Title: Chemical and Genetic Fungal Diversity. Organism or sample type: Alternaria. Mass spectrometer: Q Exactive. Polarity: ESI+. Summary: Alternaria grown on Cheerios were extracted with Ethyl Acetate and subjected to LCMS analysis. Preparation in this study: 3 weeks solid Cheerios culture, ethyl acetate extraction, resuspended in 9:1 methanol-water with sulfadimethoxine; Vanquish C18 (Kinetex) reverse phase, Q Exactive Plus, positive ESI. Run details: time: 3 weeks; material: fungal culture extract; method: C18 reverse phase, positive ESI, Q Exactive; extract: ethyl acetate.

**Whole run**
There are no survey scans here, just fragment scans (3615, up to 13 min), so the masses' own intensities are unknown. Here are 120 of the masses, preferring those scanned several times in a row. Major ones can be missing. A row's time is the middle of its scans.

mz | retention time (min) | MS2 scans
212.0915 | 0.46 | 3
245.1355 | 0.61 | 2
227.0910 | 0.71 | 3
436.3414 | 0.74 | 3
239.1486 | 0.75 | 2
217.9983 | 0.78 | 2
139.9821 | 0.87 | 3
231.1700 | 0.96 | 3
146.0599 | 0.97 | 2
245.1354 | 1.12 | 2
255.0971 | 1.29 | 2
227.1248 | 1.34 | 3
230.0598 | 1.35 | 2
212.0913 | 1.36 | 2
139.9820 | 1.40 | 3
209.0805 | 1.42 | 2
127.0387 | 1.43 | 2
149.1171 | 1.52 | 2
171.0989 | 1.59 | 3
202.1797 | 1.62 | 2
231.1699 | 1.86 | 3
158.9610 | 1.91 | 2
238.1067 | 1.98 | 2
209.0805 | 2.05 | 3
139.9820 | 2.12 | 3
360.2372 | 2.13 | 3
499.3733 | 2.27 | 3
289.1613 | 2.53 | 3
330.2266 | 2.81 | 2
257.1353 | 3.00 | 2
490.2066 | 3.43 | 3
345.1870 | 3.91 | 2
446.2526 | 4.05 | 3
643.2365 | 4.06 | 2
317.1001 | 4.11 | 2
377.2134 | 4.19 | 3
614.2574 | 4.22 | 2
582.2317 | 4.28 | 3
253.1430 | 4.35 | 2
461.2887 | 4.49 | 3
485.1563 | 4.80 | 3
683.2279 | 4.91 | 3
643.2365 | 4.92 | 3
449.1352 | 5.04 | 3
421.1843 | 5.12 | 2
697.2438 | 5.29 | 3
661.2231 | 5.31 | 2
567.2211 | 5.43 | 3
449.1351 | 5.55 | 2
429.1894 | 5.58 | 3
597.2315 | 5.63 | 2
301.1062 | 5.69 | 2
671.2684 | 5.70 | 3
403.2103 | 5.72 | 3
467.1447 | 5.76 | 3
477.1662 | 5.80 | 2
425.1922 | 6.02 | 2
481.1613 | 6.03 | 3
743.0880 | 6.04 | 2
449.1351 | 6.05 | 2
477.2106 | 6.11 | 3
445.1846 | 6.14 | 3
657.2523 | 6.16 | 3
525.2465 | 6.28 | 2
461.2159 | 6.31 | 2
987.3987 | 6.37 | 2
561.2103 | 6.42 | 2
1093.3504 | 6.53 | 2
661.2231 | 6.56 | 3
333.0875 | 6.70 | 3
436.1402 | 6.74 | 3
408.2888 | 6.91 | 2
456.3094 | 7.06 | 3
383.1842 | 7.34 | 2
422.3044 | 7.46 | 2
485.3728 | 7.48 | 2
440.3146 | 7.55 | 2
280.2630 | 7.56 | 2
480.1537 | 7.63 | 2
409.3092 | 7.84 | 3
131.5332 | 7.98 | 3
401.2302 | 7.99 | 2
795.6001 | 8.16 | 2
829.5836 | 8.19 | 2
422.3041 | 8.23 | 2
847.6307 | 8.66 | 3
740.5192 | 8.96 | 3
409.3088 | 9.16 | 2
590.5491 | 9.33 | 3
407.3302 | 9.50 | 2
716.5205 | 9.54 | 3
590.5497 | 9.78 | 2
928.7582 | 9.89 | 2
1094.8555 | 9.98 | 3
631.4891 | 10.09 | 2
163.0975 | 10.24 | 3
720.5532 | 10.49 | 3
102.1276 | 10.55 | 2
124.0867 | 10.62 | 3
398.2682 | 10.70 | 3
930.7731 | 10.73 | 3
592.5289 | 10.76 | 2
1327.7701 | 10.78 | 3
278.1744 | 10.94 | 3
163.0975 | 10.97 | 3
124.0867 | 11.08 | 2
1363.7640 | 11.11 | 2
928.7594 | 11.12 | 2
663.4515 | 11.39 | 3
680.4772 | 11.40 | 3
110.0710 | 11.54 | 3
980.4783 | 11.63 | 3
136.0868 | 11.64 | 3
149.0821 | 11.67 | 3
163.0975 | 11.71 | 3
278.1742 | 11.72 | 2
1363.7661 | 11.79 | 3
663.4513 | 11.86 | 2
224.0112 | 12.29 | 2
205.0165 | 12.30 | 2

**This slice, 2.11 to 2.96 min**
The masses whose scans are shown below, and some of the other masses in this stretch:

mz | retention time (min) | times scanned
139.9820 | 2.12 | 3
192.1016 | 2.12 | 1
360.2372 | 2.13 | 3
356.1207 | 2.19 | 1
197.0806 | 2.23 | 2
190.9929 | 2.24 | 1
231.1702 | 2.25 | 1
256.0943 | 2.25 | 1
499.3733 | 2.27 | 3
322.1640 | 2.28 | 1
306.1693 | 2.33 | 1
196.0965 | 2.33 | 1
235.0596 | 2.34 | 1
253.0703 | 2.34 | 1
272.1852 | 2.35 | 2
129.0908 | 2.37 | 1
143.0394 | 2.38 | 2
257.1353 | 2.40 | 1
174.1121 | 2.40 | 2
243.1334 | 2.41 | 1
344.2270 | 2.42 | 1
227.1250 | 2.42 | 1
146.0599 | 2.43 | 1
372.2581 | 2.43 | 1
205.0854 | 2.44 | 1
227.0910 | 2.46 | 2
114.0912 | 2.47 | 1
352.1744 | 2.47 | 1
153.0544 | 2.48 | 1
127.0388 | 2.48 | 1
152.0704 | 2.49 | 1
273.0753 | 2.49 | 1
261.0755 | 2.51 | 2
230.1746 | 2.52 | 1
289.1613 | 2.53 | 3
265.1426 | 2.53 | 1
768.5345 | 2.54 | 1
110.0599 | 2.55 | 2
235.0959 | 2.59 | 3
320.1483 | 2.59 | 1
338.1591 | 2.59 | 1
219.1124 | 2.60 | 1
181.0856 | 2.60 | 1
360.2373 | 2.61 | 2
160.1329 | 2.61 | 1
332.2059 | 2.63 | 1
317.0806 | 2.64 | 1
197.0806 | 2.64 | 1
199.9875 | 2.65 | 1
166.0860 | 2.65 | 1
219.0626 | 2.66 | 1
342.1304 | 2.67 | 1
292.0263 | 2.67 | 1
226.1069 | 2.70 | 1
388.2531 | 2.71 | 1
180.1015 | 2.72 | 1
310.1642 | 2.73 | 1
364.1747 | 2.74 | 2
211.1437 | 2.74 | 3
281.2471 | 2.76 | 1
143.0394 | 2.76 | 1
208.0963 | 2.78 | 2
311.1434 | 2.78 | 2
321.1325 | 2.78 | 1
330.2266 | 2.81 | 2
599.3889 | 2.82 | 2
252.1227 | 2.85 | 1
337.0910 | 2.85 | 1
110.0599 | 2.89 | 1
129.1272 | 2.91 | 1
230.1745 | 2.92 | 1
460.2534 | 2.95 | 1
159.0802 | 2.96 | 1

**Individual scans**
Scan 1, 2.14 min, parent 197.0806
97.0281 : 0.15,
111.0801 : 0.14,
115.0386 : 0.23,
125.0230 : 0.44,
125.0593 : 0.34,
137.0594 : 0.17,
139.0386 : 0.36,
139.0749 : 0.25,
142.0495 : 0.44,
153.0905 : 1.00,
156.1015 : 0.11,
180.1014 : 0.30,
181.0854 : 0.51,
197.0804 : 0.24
The ion is C10H13O4+. Estimated probability 0.99.
Peak formulas, by exact mass: m/z 197.0804 C10H13O4+ (precursor); m/z 153.0905 C9H13O2+ (CO2 lost); m/z 139.0749 C8H11O2+ (C2H2O2 lost); m/z 139.0386 C7H7O3+ (C3H6O lost); m/z 137.0594 C8H9O2+ (C2H4O2 lost); m/z 125.0593 C7H9O2+ (C3H4O2 lost); m/z 125.0230 C6H5O3+ (C4H8O lost); m/z 115.0386 C5H7O3+ (C5H6O lost); m/z 111.0801 C7H11O+ (C3H2O3 lost); m/z 97.0281 C5H5O2+ (C5H8O2 lost)

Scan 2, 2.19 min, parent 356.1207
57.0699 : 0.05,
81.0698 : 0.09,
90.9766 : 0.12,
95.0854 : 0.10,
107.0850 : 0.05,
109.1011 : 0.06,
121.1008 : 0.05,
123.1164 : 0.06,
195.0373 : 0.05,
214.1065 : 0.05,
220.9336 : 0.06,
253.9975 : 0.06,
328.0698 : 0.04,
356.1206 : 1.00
Fragments with one fitting formula: 123.1164 C9H15+, 121.1008 C9H13+, 109.1011 C8H13+, 107.0850 C8H11+, 95.0854 C7H11+, 81.0698 C6H9+, 57.0699 C4H9+. Formula: undetermined. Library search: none.

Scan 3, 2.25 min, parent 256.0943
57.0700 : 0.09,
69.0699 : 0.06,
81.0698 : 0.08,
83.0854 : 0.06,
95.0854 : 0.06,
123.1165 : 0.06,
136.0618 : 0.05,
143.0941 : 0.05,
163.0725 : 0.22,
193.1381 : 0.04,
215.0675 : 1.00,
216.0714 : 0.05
Likely formula C13H15NO3 ([M+Na]+, ion C13H15NNaO3+). Another ion of the same compound would help confirm this. Estimated probability 0.70.
Peak formulas, by exact mass: m/z 215.0675 C11H12NaO3+ (C2H3N lost); m/z 163.0725 C8H12NaO2+ (C5H3NO lost); m/z 95.0854 C7H11+ (C6H4NNaO3 lost); m/z 83.0854 C6H11+ (C7H4NNaO3 lost); m/z 81.0698 C6H9+ (C7H6NNaO3 lost); m/z 69.0699 C5H9+ (C8H6NNaO3 lost); m/z 57.0700 C4H9+ (C9H6NNaO3 lost)

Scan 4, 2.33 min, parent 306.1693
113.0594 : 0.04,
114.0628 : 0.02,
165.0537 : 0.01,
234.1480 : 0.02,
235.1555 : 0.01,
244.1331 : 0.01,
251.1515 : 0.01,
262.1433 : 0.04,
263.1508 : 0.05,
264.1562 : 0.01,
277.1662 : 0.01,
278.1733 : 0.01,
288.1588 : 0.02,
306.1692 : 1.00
The ion is C17H24NO4+. Estimated probability 0.95.
Peak formulas, by exact mass: m/z 306.1692 C17H24NO4+ (precursor); m/z 288.1588 C17H22NO3+ (H2O lost); m/z 278.1733 C16H24NO3+ (CO lost); m/z 277.1662 C16H23NO3+•; m/z 263.1508 C15H21NO3+•; m/z 262.1433 C15H20NO3+ (C2H4O lost); m/z 251.1515 C14H21NO3+•; m/z 244.1331 C15H18NO2+ (C2H6O2 lost); m/z 235.1555 C14H21NO2+•; m/z 234.1480 C14H20NO2+ (C3H4O2 lost); m/z 165.0537 C9H9O3+ (C8H15NO lost); m/z 113.0594 C6H9O2+ (C11H15NO2 lost)

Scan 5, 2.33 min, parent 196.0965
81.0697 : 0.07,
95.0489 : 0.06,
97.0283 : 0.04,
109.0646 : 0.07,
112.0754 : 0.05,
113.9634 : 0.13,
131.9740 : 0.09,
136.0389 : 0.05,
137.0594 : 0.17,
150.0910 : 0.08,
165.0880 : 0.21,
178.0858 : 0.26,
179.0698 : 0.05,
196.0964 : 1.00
The ion is C10H14NO3+. Estimated probability 0.99.
Peak formulas, by exact mass: m/z 196.0964 C10H14NO3+ (precursor); m/z 179.0698 C10H11O3+ (NH3 lost); m/z 178.0858 C10H12NO2+ (H2O lost); m/z 150.0910 C9H12NO+ (CH2O2 lost); m/z 137.0594 C8H9O2+ (C2H5NO lost); m/z 136.0389 C7H6NO2+ (C3H8O lost); m/z 112.0754 C6H10NO+ (C4H4O2 lost); m/z 109.0646 C7H9O+ (C3H5NO2 lost); m/z 97.0283 C5H5O2+ (C5H9NO lost); m/z 95.0489 C6H7O+ (C4H7NO2 lost); m/z 81.0697 C6H9+ (C4H5NO3 lost)

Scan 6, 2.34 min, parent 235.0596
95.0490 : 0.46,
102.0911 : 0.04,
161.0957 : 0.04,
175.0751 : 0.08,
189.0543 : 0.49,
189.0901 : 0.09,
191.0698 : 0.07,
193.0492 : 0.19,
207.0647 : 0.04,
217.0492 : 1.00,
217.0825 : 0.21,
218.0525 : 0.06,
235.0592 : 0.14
The ion is C12H11O5+. Estimated probability 1.00.
Peak formulas, by exact mass: m/z 235.0592 C12H11O5+ (precursor); m/z 217.0492 C12H9O4+ (H2O lost); m/z 207.0647 C11H11O4+ (CO lost); m/z 193.0492 C10H9O4+ (C2H2O lost); m/z 191.0698 C11H11O3+ (CO2 lost); m/z 189.0543 C11H9O3+ (CH2O2 lost); m/z 95.0490 C6H7O+ (C6H4O4 lost)

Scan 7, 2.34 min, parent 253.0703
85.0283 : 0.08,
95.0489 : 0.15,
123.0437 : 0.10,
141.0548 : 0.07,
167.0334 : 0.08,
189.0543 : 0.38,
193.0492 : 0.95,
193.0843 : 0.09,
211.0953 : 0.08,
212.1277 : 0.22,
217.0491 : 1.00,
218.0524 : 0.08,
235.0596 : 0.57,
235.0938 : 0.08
Likely formula C12H12O6 ([M+H]+, ion C12H13O6+). Estimated probability 0.94.
Peak formulas, by exact mass: m/z 235.0596 C12H11O5+ (H2O lost); m/z 217.0491 C12H9O4+ (2 H2O lost); m/z 193.0492 C10H9O4+ (C2H4O2 lost); m/z 189.0543 C11H9O3+ (CH2O2 + H2O lost); m/z 167.0334 C8H7O4+ (C4H6O2 lost); m/z 141.0548 C7H9O3+ (C5H4O3 lost); m/z 123.0437 C7H7O2+ (C5H6O4 lost); m/z 95.0489 C6H7O+ (C6H6O5 lost); m/z 85.0283 C4H5O2+ (C8H8O4 lost)

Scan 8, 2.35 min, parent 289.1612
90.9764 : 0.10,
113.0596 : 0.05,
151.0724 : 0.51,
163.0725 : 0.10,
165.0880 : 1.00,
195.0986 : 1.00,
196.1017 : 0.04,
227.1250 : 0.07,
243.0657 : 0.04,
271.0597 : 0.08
Likely formula C10H20N6O4 ([M+H]+, ion C10H21N6O4+). Estimated probability 0.94. Likely class: Organooxygen compounds.
Ranked candidates for C10H20N6O4 [M+H]+: 0.50 COCN(CO)c1nc(N)nc(N(COC)COC)n1; 0.13 COCNc1nc(NCOC)nc(N(CO)COC)n1; 0.37 something else
Peak formulas, by exact mass: m/z 227.1250 C8H15N6O2+ (C2H6O2 lost); m/z 195.0986 C7H11N6O+; m/z 113.0596 C6H9O2+ (C4H12N6O2 lost)

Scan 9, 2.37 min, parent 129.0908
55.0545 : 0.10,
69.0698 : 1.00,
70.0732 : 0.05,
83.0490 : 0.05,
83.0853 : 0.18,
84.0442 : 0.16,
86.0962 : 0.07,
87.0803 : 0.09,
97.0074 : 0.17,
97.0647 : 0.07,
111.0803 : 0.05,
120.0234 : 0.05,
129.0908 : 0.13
Likely formula C7H12O2 ([M+H]+, ion C7H13O2+). Estimated probability 0.94.
Ranked candidates for C7H12O2 [M+H]+: 0.06 5-propyloxolan-2-one, CCCC1CCC(=O)O1; 0.05 4-Heptenoic acid, CCC=CCCC(=O)O; 0.89 something else
Peak formulas, by exact mass: m/z 129.0908 C7H13O2+ (precursor); m/z 111.0803 C7H11O+ (H2O lost); m/z 97.0647 C6H9O+ (CH4O lost); m/z 87.0803 C5H11O+ (C2H2O lost); m/z 83.0853 C6H11+ (CH2O2 lost); m/z 83.0490 C5H7O+ (C2H6O lost); m/z 69.0698 C5H9+ (C2H4O2 lost); m/z 55.0545 C4H7+ (C3H6O2 lost)

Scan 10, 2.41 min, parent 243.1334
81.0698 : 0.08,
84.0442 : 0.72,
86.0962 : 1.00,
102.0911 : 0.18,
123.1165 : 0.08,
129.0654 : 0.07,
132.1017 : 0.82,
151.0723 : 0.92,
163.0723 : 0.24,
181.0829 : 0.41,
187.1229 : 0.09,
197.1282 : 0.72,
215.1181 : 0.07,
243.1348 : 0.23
The ion is C11H19N2O4+. Estimated probability 1.00.
Ranked candidates: 0.22 Pyroglutamylleucine, CC(C)CC(NC(=O)C1CCC(=O)N1)C(=O)O as [M+H]+; 0.11 CC(C)CC1NC(=O)C(CCC(=O)O)NC1=O as [M+H]+; 0.06 Glu-Leu, CC(C)CC(NC(=O)C(N)CCC(=O)O)C(=O)O as [M+H-H2O]+; 0.04 PyroglutamylIsoleucine, CCC(C)C(NC(=O)C1CCC(=O)N1)C(=O)O as [M+H]+; 0.57 something else
Peak formulas, by exact mass: m/z 243.1348 C11H19N2O4+ (precursor); m/z 197.1282 C10H17N2O2+ (CH2O2 lost); m/z 132.1017 C6H14NO2+ (C5H5NO2 lost); m/z 129.0654 C5H9N2O2+ (C6H10O2 lost); m/z 123.1165 C9H15+ (C2H4N2O4 lost); m/z 102.0911 C5H12NO+ (C6H7NO3 lost); m/z 86.0962 C5H12N+ (C6H7NO4 lost); m/z 84.0442 C4H6NO+ (C7H13NO3 lost); m/z 81.0698 C6H9+ (C5H10N2O4 lost)

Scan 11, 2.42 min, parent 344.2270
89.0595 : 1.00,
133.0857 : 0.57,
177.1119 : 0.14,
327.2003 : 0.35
heptaethylene glycol, OCCOCCOCCOCCOCCOCCOCCO; C14H30O8, [M+NH4]+. No standard was run. Estimated probability 0.96.
Ranked candidates for C14H30O8 [M+NH4]+: 0.96 heptaethylene glycol, OCCOCCOCCOCCOCCOCCOCCO; 0.04 something else
Peak formulas, by exact mass: m/z 327.2003 C14H31O8+ (NH3 lost); m/z 177.1119 C8H17O4+ (*CCOCCOCCOCCO); m/z 133.0857 C6H13O3+ (*CCOCCOCCO); m/z 89.0595 C4H9O2+ (*CCOCCO)

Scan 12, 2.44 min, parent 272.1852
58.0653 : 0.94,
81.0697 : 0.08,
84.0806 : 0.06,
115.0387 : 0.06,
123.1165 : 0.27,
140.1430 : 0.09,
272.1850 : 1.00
Likely formula C14H25NO4 ([M+H]+, ion C14H26NO4+). Estimated probability 0.98.
Ranked candidates for C14H25NO4 [M+H]+: 0.25 COC(=O)CCC(=O)OC1CC(C)(C)NC(C)(C)C1; 0.23 CC1(C)CC(OC(=O)CCCC(=O)O)CC(C)(C)N1; 0.04 CC(CC(=O)OC1CC(C)(C)NC(C)(C)C1)C(=O)O; 0.48 something else
Peak formulas, by exact mass: m/z 272.1850 C14H26NO4+ (precursor); m/z 140.1430 C9H18N+ (C5H8O4 lost); m/z 123.1165 C9H15+ (C5H11NO4 lost); m/z 115.0387 C5H7O3+ (C9H19NO lost); m/z 84.0806 C5H10N+ (C9H16O4 lost); m/z 81.0697 C6H9+ (C8H17NO4 lost); m/z 58.0653 C3H8N+

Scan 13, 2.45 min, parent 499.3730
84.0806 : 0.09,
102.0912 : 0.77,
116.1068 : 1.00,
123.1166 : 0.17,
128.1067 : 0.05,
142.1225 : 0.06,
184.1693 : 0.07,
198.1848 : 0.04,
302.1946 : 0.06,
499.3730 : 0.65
Likely formula C27H50N2O6 ([M+H]+, ion C27H51N2O6+). Estimated probability 0.97.
Peak formulas, by exact mass: m/z 499.3730 C27H51N2O6+ (precursor); m/z 302.1946 C15H28NO5+ (C12H23NO lost); m/z 198.1848 C12H24NO+; m/z 184.1693 C11H22NO+; m/z 142.1225 C8H16NO+; m/z 128.1067 C7H14NO+; m/z 123.1166 C9H15+; m/z 116.1068 C6H14NO+; m/z 102.0912 C5H12NO+; m/z 84.0806 C5H10N+

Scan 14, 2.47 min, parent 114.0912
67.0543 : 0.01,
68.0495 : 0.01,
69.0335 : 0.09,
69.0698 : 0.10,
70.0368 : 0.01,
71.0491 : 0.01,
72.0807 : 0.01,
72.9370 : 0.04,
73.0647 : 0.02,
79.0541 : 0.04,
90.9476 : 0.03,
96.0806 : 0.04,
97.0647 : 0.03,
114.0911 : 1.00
The ion is C6H12NO+. Estimated probability 1.00.
Peak formulas, by exact mass: m/z 114.0911 C6H12NO+ (precursor); m/z 97.0647 C6H9O+ (NH3 lost); m/z 96.0806 C6H10N+ (H2O lost); m/z 79.0541 C6H7+ (H2O + NH3 lost); m/z 73.0647 C4H9O+ (C2H3N lost); m/z 72.0807 C4H10N+ (C2H2O lost); m/z 71.0491 C4H7O+ (C2H5N lost); m/z 69.0698 C5H9+ (CH3NO lost); m/z 69.0335 C4H5O+ (C2H7N lost); m/z 68.0495 C4H6N+ (C2H6O lost); m/z 67.0543 C5H7+ (CH5NO lost)

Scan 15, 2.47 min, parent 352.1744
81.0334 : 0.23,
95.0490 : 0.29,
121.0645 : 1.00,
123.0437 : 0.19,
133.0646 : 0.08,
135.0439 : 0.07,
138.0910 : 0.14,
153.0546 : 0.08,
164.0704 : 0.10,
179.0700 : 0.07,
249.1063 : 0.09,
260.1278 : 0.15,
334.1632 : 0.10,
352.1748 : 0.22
Likely formula C18H25NO6 ([M+H]+, ion C18H26NO6+). Estimated probability 0.92.
Ranked candidates for C18H25NO6 [M+H]+: 0.21 CC(O)C(O)C(O)C(O)C=CC=CC(=O)NCCc1ccc(O)cc1 (in silico); 0.79 something else
Peak formulas, by exact mass: m/z 352.1748 C18H26NO6+ (precursor); m/z 334.1632 C18H24NO5+ (H2O lost); m/z 260.1278 C15H18NO3+ (C3H8O3 lost); m/z 179.0700 C10H11O3+ (C8H15NO3 lost); m/z 164.0704 C9H10NO2+ (C9H16O4 lost); m/z 153.0546 C8H9O3+ (C10H17NO3 lost); m/z 138.0910 C8H12NO+; m/z 135.0439 C8H7O2+; m/z 133.0646 C9H9O+; m/z 123.0437 C7H7O2+; m/z 121.0645 C8H9O+; m/z 95.0490 C6H7O+; m/z 81.0334 C5H5O+

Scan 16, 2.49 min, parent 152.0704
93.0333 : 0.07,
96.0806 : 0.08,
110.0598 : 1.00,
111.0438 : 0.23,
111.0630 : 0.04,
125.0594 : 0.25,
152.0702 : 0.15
Formula C8H9NO2, ion [M+H]+. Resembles Acetaminophen (CC(=O)Nc1ccc(O)cc1) but not peak for peak; possibly an isomer. Ambiguous: 3-Acetamidophenol (CC(=O)Nc1cccc(O)c1) fits too.
Peak formulas, by exact mass: m/z 152.0702 C8H10NO2+ (precursor); m/z 111.0438 C6H7O2+ (C2H3N lost); m/z 110.0598 C6H8NO+ (C2H2O lost); m/z 93.0333 C6H5O+ (C2H5NO lost)

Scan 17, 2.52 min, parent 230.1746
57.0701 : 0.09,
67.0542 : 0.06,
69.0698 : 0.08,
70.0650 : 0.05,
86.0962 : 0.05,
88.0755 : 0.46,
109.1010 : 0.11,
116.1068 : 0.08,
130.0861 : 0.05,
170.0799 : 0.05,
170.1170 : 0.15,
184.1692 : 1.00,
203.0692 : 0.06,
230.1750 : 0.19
Likely formula C12H23NO3 ([M+H]+, ion C12H24NO3+). Estimated probability 0.72.
Peak formulas, by exact mass: m/z 230.1750 C12H24NO3+ (precursor); m/z 184.1692 C11H22NO+ (CH2O2 lost); m/z 170.1170 C9H16NO2+ (C3H8O lost); m/z 130.0861 C6H12NO2+ (C6H12O lost); m/z 116.1068 C6H14NO+ (C6H10O2 lost); m/z 109.1010 C8H13+ (C4H11NO3 lost); m/z 88.0755 C4H10NO+ (C8H14O2 lost); m/z 86.0962 C5H12N+ (C7H12O3 lost); m/z 70.0650 C4H8N+ (C8H16O3 lost); m/z 69.0698 C5H9+ (C7H15NO3 lost); m/z 67.0542 C5H7+ (C7H17NO3 lost); m/z 57.0701 C4H9+ (C8H15NO3 lost)

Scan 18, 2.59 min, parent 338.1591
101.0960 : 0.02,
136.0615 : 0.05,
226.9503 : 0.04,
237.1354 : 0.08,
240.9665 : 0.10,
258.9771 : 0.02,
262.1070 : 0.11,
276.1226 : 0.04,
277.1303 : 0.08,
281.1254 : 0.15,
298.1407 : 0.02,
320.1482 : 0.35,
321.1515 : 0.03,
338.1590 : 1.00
Level 4: C17H23NO6 | [M+H]+.
Peak formulas, by exact mass: m/z 338.1590 C17H24NO6+ (precursor); m/z 320.1482 C17H22NO5+ (H2O lost); m/z 281.1254 C14H19NO5+•; m/z 277.1303 C15H19NO4+•; m/z 276.1226 C15H18NO4+ (C2H6O2 lost); m/z 262.1070 C14H16NO4+ (C3H8O2 lost); m/z 237.1354 C13H19NO3+•; m/z 101.0960 C6H13O+

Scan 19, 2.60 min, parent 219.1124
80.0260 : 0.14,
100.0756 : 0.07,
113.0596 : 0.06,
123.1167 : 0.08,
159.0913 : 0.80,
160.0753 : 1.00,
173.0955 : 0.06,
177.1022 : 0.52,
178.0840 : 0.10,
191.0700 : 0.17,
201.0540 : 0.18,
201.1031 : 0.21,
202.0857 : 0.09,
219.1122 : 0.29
Likely formula C12H14N2O2 ([M+H]+, ion C12H15N2O2+). Estimated probability 0.81. Likely class: Indoles and derivatives.
Peak formulas, by exact mass: m/z 219.1122 C12H15N2O2+ (precursor); m/z 202.0857 C12H12NO2+ (NH3 lost); m/z 177.1022 C10H13N2O+ (C2H2O lost); m/z 160.0753 C10H10NO+ (C2H5NO lost); m/z 159.0913 C10H11N2+ (C2H4O2 lost); m/z 123.1167 C9H15+ (C3N2O2 lost); m/z 113.0596 C6H9O2+ (C6H6N2 lost); m/z 100.0756 C5H10NO+ (C7H5NO lost); m/z 80.0260 C5H4O+•

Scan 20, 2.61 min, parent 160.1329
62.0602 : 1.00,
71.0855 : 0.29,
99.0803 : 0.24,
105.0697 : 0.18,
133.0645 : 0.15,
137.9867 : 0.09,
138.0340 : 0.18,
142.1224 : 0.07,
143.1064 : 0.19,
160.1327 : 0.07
The ion is C8H18NO2+. Estimated probability 1.00.
Peak formulas, by exact mass: m/z 160.1327 C8H18NO2+ (precursor); m/z 143.1064 C8H15O2+ (NH3 lost); m/z 142.1224 C8H16NO+ (H2O lost); m/z 99.0803 C6H11O+ (C2H7NO lost); m/z 71.0855 C5H11+ (C3H7NO2 lost); m/z 62.0602 C2H8NO+ (C6H10O lost)

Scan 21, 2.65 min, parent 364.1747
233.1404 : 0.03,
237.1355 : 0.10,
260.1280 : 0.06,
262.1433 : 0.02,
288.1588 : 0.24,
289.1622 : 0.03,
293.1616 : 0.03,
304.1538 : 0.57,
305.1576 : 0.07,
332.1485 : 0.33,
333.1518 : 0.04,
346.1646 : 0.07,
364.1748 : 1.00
The ion is C19H26NO6+. Estimated probability 0.96.
Peak formulas, by exact mass: m/z 364.1748 C19H26NO6+ (precursor); m/z 346.1646 C19H24NO5+ (H2O lost); m/z 332.1485 C18H22NO5+ (CH4O lost); m/z 304.1538 C17H22NO4+ (C2H4O2 lost); m/z 288.1588 C17H22NO3+ (C2H4O3 lost); m/z 262.1433 C15H20NO3+ (C4H6O3 lost); m/z 260.1280 C15H18NO3+ (C4H8O3 lost); m/z 237.1355 C13H19NO3+•

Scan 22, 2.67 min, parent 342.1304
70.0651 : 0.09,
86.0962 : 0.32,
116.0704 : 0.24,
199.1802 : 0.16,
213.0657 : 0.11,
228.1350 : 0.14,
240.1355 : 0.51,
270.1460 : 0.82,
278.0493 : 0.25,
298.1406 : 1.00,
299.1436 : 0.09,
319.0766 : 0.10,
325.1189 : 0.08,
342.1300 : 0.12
Ion formula probably C17H21NNaO5+. Estimated probability 0.84.
Peak formulas, by exact mass: m/z 342.1300 C17H21NNaO5+ (precursor); m/z 298.1406 C16H21NNaO3+ (CO2 lost); m/z 270.1460 C15H21NNaO2+ (C2O3 lost); m/z 240.1355 C14H19NNaO+ (C3H2O4 lost); m/z 228.1350 C13H19NNaO+ (C4H2O4 lost); m/z 116.0704 C5H10NO2+; m/z 86.0962 C5H12N+; m/z 70.0651 C4H8N+

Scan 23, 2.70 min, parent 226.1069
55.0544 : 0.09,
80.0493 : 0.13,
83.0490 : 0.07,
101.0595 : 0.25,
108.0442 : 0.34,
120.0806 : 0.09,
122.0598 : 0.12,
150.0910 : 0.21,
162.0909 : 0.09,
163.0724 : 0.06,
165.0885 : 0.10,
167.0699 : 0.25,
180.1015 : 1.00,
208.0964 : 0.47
Likely formula C11H15NO4 ([M+H]+, ion C11H16NO4+). Estimated probability 1.00.
Ranked candidates for C11H15NO4 [M+H]+: 0.11 5-[2-formyl-5-(hydroxymethyl)pyrrol-1-yl]pentanoic acid, O=Cc1ccc(CO)n1CCCCC(=O)O (in silico); 0.89 something else
Peak formulas, by exact mass: m/z 208.0964 C11H14NO3+ (H2O lost); m/z 180.1015 C10H14NO2+ (CH2O2 lost); m/z 167.0699 C9H11O3+ (C2H5NO lost); m/z 162.0909 C10H12NO+ (CH2O2 + H2O lost); m/z 150.0910 C9H12NO+ (C2H4O3 lost); m/z 122.0598 C7H8NO+ (C4H8O3 lost); m/z 120.0806 C8H10N+ (C3H6O4 lost); m/z 108.0442 C6H6NO+ (C5H10O3 lost); m/z 101.0595 C5H9O2+ (C6H7NO2 lost); m/z 83.0490 C5H7O+ (C6H9NO3 lost); m/z 80.0493 C5H6N+ (C6H10O4 lost); m/z 55.0544 C4H7+ (C7H9NO4 lost)

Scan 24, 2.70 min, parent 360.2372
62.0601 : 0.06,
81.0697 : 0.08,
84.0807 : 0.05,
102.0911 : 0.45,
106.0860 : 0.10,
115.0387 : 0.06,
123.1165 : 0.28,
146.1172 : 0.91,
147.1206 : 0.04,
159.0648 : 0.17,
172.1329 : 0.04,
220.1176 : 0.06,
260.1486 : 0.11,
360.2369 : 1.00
Likely formula C18H33NO6 ([M+H]+, ion C18H34NO6+). Estimated probability 0.98.
Ranked candidates for C18H33NO6 [M+H]+: 0.04 COC(=O)CCC(=O)OC1CC(C)(C)N(OCC(C)(C)O)C(C)(C)C1; 0.03 CC(C)(O)CON1C(C)(C)CC(OC(=O)CCCC(=O)O)CC1(C)C; 0.03 CC1(C)CC(O)CC(C)(C)N1CCOCCOC(=O)CCCC(=O)O (in silico); 0.90 something else
Peak formulas, by exact mass: m/z 360.2369 C18H34NO6+ (precursor); m/z 260.1486 C12H22NO5+ (C6H12O lost); m/z 220.1176 C9H18NO5+ (C9H16O lost); m/z 172.1329 C9H18NO2+ (C9H16O4 lost); m/z 159.0648 C7H11O4+; m/z 146.1172 C7H16NO2+; m/z 123.1165 C9H15+; m/z 115.0387 C5H7O3+; m/z 106.0860 C4H12NO2+; m/z 102.0911 C5H12NO+; m/z 84.0807 C5H10N+; m/z 81.0697 C6H9+; m/z 62.0601 C2H8NO+

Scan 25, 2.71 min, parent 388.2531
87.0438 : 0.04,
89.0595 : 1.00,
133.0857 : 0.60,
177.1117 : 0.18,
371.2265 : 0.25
Octaethylene glycol, OCCOCCOCCOCCOCCOCCOCCOCCO; C16H34O9, [M+NH4]+. No standard was run. Estimated probability 0.90.
Ranked candidates for C16H34O9 [M+NH4]+: 0.90 Octaethylene glycol, OCCOCCOCCOCCOCCOCCOCCOCCO; 0.10 something else
Peak formulas, by exact mass: m/z 371.2265 C16H35O9+ (NH3 lost); m/z 177.1117 C8H17O4+ (*CCOCCOCCOCCO); m/z 133.0857 C6H13O3+ (*CCOCCOCCO); m/z 89.0595 C4H9O2+ (*CCOCCO); m/z 87.0438 C4H7O2+

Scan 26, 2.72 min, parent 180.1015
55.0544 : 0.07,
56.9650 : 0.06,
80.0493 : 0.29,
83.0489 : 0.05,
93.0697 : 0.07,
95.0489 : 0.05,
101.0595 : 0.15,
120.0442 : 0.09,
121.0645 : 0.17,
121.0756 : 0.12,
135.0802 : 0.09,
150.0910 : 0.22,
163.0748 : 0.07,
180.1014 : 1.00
The ion is C10H14NO2+. Estimated probability 0.99.
Peak formulas, by exact mass: m/z 180.1014 C10H14NO2+ (precursor); m/z 163.0748 C10H11O2+ (NH3 lost); m/z 150.0910 C9H12NO+ (CH2O lost); m/z 135.0802 C9H11O+ (CH3NO lost); m/z 121.0645 C8H9O+ (C2H5NO lost); m/z 120.0442 C7H6NO+ (C3H8O lost); m/z 101.0595 C5H9O2+ (C5H5N lost); m/z 95.0489 C6H7O+ (C4H7NO lost); m/z 93.0697 C7H9+ (C3H5NO2 lost); m/z 83.0489 C5H7O+ (C5H7NO lost); m/z 80.0493 C5H6N+ (C5H8O2 lost); m/z 55.0544 C4H7+ (C6H7NO2 lost)

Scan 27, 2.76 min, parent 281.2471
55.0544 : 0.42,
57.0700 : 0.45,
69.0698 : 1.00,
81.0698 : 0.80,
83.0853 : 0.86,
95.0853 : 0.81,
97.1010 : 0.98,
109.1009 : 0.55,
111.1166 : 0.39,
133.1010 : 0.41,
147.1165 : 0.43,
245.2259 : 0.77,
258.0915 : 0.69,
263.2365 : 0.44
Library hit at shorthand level: FA 18:2 | C18H32O2 | [M+H]+. The chain is known only by its carbons and double bonds.
Peak formulas, by exact mass: m/z 263.2365 C18H31O+ (H2O lost); m/z 245.2259 C18H29+ (2 H2O lost); m/z 147.1165 C11H15+; m/z 133.1010 C10H13+; m/z 111.1166 C8H15+ (C10H18O2 lost); m/z 109.1009 C8H13+ (C10H20O2 lost); m/z 97.1010 C7H13+ (C11H20O2 lost); m/z 95.0853 C7H11+ (C11H22O2 lost); m/z 83.0853 C6H11+ (C12H22O2 lost); m/z 81.0698 C6H9+; m/z 69.0698 C5H9+; m/z 57.0700 C4H9+

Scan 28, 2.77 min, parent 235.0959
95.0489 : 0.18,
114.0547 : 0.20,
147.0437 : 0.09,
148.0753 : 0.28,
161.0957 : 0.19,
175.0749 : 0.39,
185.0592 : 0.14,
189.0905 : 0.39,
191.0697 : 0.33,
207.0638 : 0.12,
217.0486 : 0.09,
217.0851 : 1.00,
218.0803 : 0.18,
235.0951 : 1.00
Likely formula C13H14O4 ([M+H]+, ion C13H15O4+). Estimated probability 0.86.
Peak formulas, by exact mass: m/z 235.0951 C13H15O4+ (precursor); m/z 217.0851 C13H13O3+ (H2O lost); m/z 207.0638 C11H11O4+ (C2H4 lost); m/z 191.0697 C11H11O3+ (C2H4O lost); m/z 189.0905 C12H13O2+ (CH2O2 lost); m/z 185.0592 C12H9O2+; m/z 175.0749 C11H11O2+ (C2H4O2 lost); m/z 161.0957 C11H13O+ (C2H2O3 lost); m/z 147.0437 C9H7O2+ (C4H8O2 lost); m/z 95.0489 C6H7O+ (C7H8O3 lost)

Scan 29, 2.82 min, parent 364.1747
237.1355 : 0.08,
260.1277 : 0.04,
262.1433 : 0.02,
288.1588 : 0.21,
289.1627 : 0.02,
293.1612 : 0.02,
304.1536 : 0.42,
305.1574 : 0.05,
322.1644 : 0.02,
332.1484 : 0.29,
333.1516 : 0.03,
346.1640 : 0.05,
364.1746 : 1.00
The ion is C19H26NO6+. Estimated probability 0.96.
Peak formulas, by exact mass: m/z 364.1746 C19H26NO6+ (precursor); m/z 346.1640 C19H24NO5+ (H2O lost); m/z 332.1484 C18H22NO5+ (CH4O lost); m/z 322.1644 C17H24NO5+ (C2H2O lost); m/z 304.1536 C17H22NO4+ (C2H4O2 lost); m/z 288.1588 C17H22NO3+ (C2H4O3 lost); m/z 262.1433 C15H20NO3+ (C4H6O3 lost); m/z 260.1277 C15H18NO3+ (C4H8O3 lost); m/z 237.1355 C13H19NO3+•

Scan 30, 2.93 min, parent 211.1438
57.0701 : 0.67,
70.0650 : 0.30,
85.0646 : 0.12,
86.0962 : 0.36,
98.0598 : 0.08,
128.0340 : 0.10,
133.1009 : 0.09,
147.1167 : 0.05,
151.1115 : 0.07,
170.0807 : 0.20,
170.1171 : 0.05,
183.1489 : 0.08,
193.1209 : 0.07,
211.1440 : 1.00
Likely formula C11H18N2O2 ([M+H]+, ion C11H19N2O2+). Estimated probability 0.94. Likely class: Carboxylic acids and derivatives.
Ranked candidates for C11H18N2O2 [M+H]+: 0.29 Cyclo(proline-leucine), CC(C)CC1NC(=O)C2CCCN2C1=O; 0.04 CC(C)CC1C(=O)NC2CCCN2C1=O; 0.67 something else
Peak formulas, by exact mass: m/z 211.1440 C11H19N2O2+ (precursor); m/z 183.1489 C10H19N2O+ (CO lost); m/z 170.1171 C9H16NO2+ (C2H3N lost); m/z 151.1115 C10H15O+ (CH4N2O lost); m/z 133.1009 C10H13+ (CH6N2O2 lost); m/z 98.0598 C5H8NO+ (C6H11NO lost); m/z 86.0962 C5H12N+ (C6H7NO2 lost); m/z 85.0646 C5H9O+ (C6H10N2O lost); m/z 70.0650 C4H8N+ (C7H11NO2 lost); m/z 57.0701 C4H9+ (C7H10N2O2 lost)

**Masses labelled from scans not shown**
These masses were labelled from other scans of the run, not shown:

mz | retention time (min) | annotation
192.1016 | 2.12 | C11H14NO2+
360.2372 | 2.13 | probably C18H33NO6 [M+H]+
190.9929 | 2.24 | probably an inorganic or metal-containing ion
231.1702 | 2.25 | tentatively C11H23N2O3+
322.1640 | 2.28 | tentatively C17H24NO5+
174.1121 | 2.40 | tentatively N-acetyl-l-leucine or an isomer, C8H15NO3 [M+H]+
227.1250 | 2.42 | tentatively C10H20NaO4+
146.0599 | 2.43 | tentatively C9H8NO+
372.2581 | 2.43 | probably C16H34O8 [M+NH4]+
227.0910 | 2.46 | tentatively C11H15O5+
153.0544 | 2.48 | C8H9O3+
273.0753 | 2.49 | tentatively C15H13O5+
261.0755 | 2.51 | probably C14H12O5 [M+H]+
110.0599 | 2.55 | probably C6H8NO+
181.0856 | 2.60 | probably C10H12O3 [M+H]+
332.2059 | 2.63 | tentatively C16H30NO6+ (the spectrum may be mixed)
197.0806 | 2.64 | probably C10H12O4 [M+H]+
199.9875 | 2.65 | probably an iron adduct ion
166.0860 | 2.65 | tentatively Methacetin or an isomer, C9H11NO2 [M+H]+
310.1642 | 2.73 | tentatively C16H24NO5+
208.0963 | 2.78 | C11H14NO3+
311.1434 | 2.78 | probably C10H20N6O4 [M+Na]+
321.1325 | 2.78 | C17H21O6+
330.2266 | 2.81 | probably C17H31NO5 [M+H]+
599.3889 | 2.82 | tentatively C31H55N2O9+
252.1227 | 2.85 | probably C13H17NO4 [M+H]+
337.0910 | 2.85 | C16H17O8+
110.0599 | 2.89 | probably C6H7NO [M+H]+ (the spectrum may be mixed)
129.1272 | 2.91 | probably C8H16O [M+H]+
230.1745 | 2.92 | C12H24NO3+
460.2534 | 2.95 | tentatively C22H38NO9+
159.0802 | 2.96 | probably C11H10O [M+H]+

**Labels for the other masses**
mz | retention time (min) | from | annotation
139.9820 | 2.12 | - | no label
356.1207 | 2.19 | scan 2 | no label
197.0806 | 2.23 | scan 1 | C10H13O4+
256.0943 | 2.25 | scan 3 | probably C13H15NO3 [M+Na]+
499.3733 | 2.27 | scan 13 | probably C27H50N2O6 [M+H]+
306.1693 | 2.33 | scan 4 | C17H24NO4+
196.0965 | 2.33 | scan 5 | C10H14NO3+
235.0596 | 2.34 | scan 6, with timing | probably [M+H-H2O]+ of the molecule that gives 253.0703 (C12H12O6)
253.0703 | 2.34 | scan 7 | probably C12H12O6 [M+H]+
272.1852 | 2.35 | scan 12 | probably C14H25NO4 [M+H]+
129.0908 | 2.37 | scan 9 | probably C7H12O2 [M+H]+
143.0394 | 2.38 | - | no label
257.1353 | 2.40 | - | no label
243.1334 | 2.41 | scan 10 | C11H19N2O4+
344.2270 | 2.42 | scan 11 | heptaethylene glycol, C14H30O8 [M+NH4]+, usually a lab contaminant
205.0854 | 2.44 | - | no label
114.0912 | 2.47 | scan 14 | C6H12NO+
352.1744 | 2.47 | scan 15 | probably C18H25NO6 [M+H]+
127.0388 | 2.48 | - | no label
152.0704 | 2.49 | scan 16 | tentatively Acetaminophen or an isomer, C8H9NO2 [M+H]+
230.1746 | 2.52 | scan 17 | probably C12H23NO3 [M+H]+
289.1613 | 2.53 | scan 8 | probably C10H20N6O4 [M+H]+
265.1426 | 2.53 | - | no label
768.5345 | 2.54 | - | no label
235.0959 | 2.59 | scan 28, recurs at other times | probably C13H14O4 [M+H]+ (perhaps background, or a peak's tail)
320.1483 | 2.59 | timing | probably [M+H-H2O]+ of the molecule that gives 338.1591 (C17H23NO6)
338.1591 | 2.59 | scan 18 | probably C17H23NO6 [M+H]+
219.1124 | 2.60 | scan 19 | probably C12H14N2O2 [M+H]+
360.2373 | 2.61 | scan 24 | probably C18H33NO6 [M+H]+
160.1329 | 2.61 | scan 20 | C8H18NO2+
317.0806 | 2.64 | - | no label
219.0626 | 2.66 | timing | probably [M+Na]+ of the molecule that gives 197.0806 (C10H12O4)
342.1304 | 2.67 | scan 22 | tentatively C17H21NNaO5+
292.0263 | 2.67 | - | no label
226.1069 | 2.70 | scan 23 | probably C11H15NO4 [M+H]+
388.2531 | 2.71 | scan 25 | Octaethylene glycol, C16H34O9 [M+NH4]+, usually a lab contaminant
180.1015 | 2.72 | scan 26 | C10H14NO2+
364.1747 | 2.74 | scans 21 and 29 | C19H26NO6+
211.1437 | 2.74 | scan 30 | probably C11H18N2O2 [M+H]+
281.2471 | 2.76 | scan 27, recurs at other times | putatively FA 18:2, C18H32O2 [M+H]+ (perhaps background, or a peak's tail)
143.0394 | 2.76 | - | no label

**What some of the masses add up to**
- At 2.34 min, 2 masses probably come from one molecule, C12H12O6: 253.0703 [M+H]+ and 235.0596 [M+H-H2O]+.
- At 2.59 min, 2 masses probably come from one molecule, C17H23NO6: 338.1591 [M+H]+ and 320.1483 [M+H-H2O]+.
- At 2.64 min, 2 masses probably come from one molecule, C10H12O4: 197.0806 [M+H]+ and 219.0626 [M+Na]+.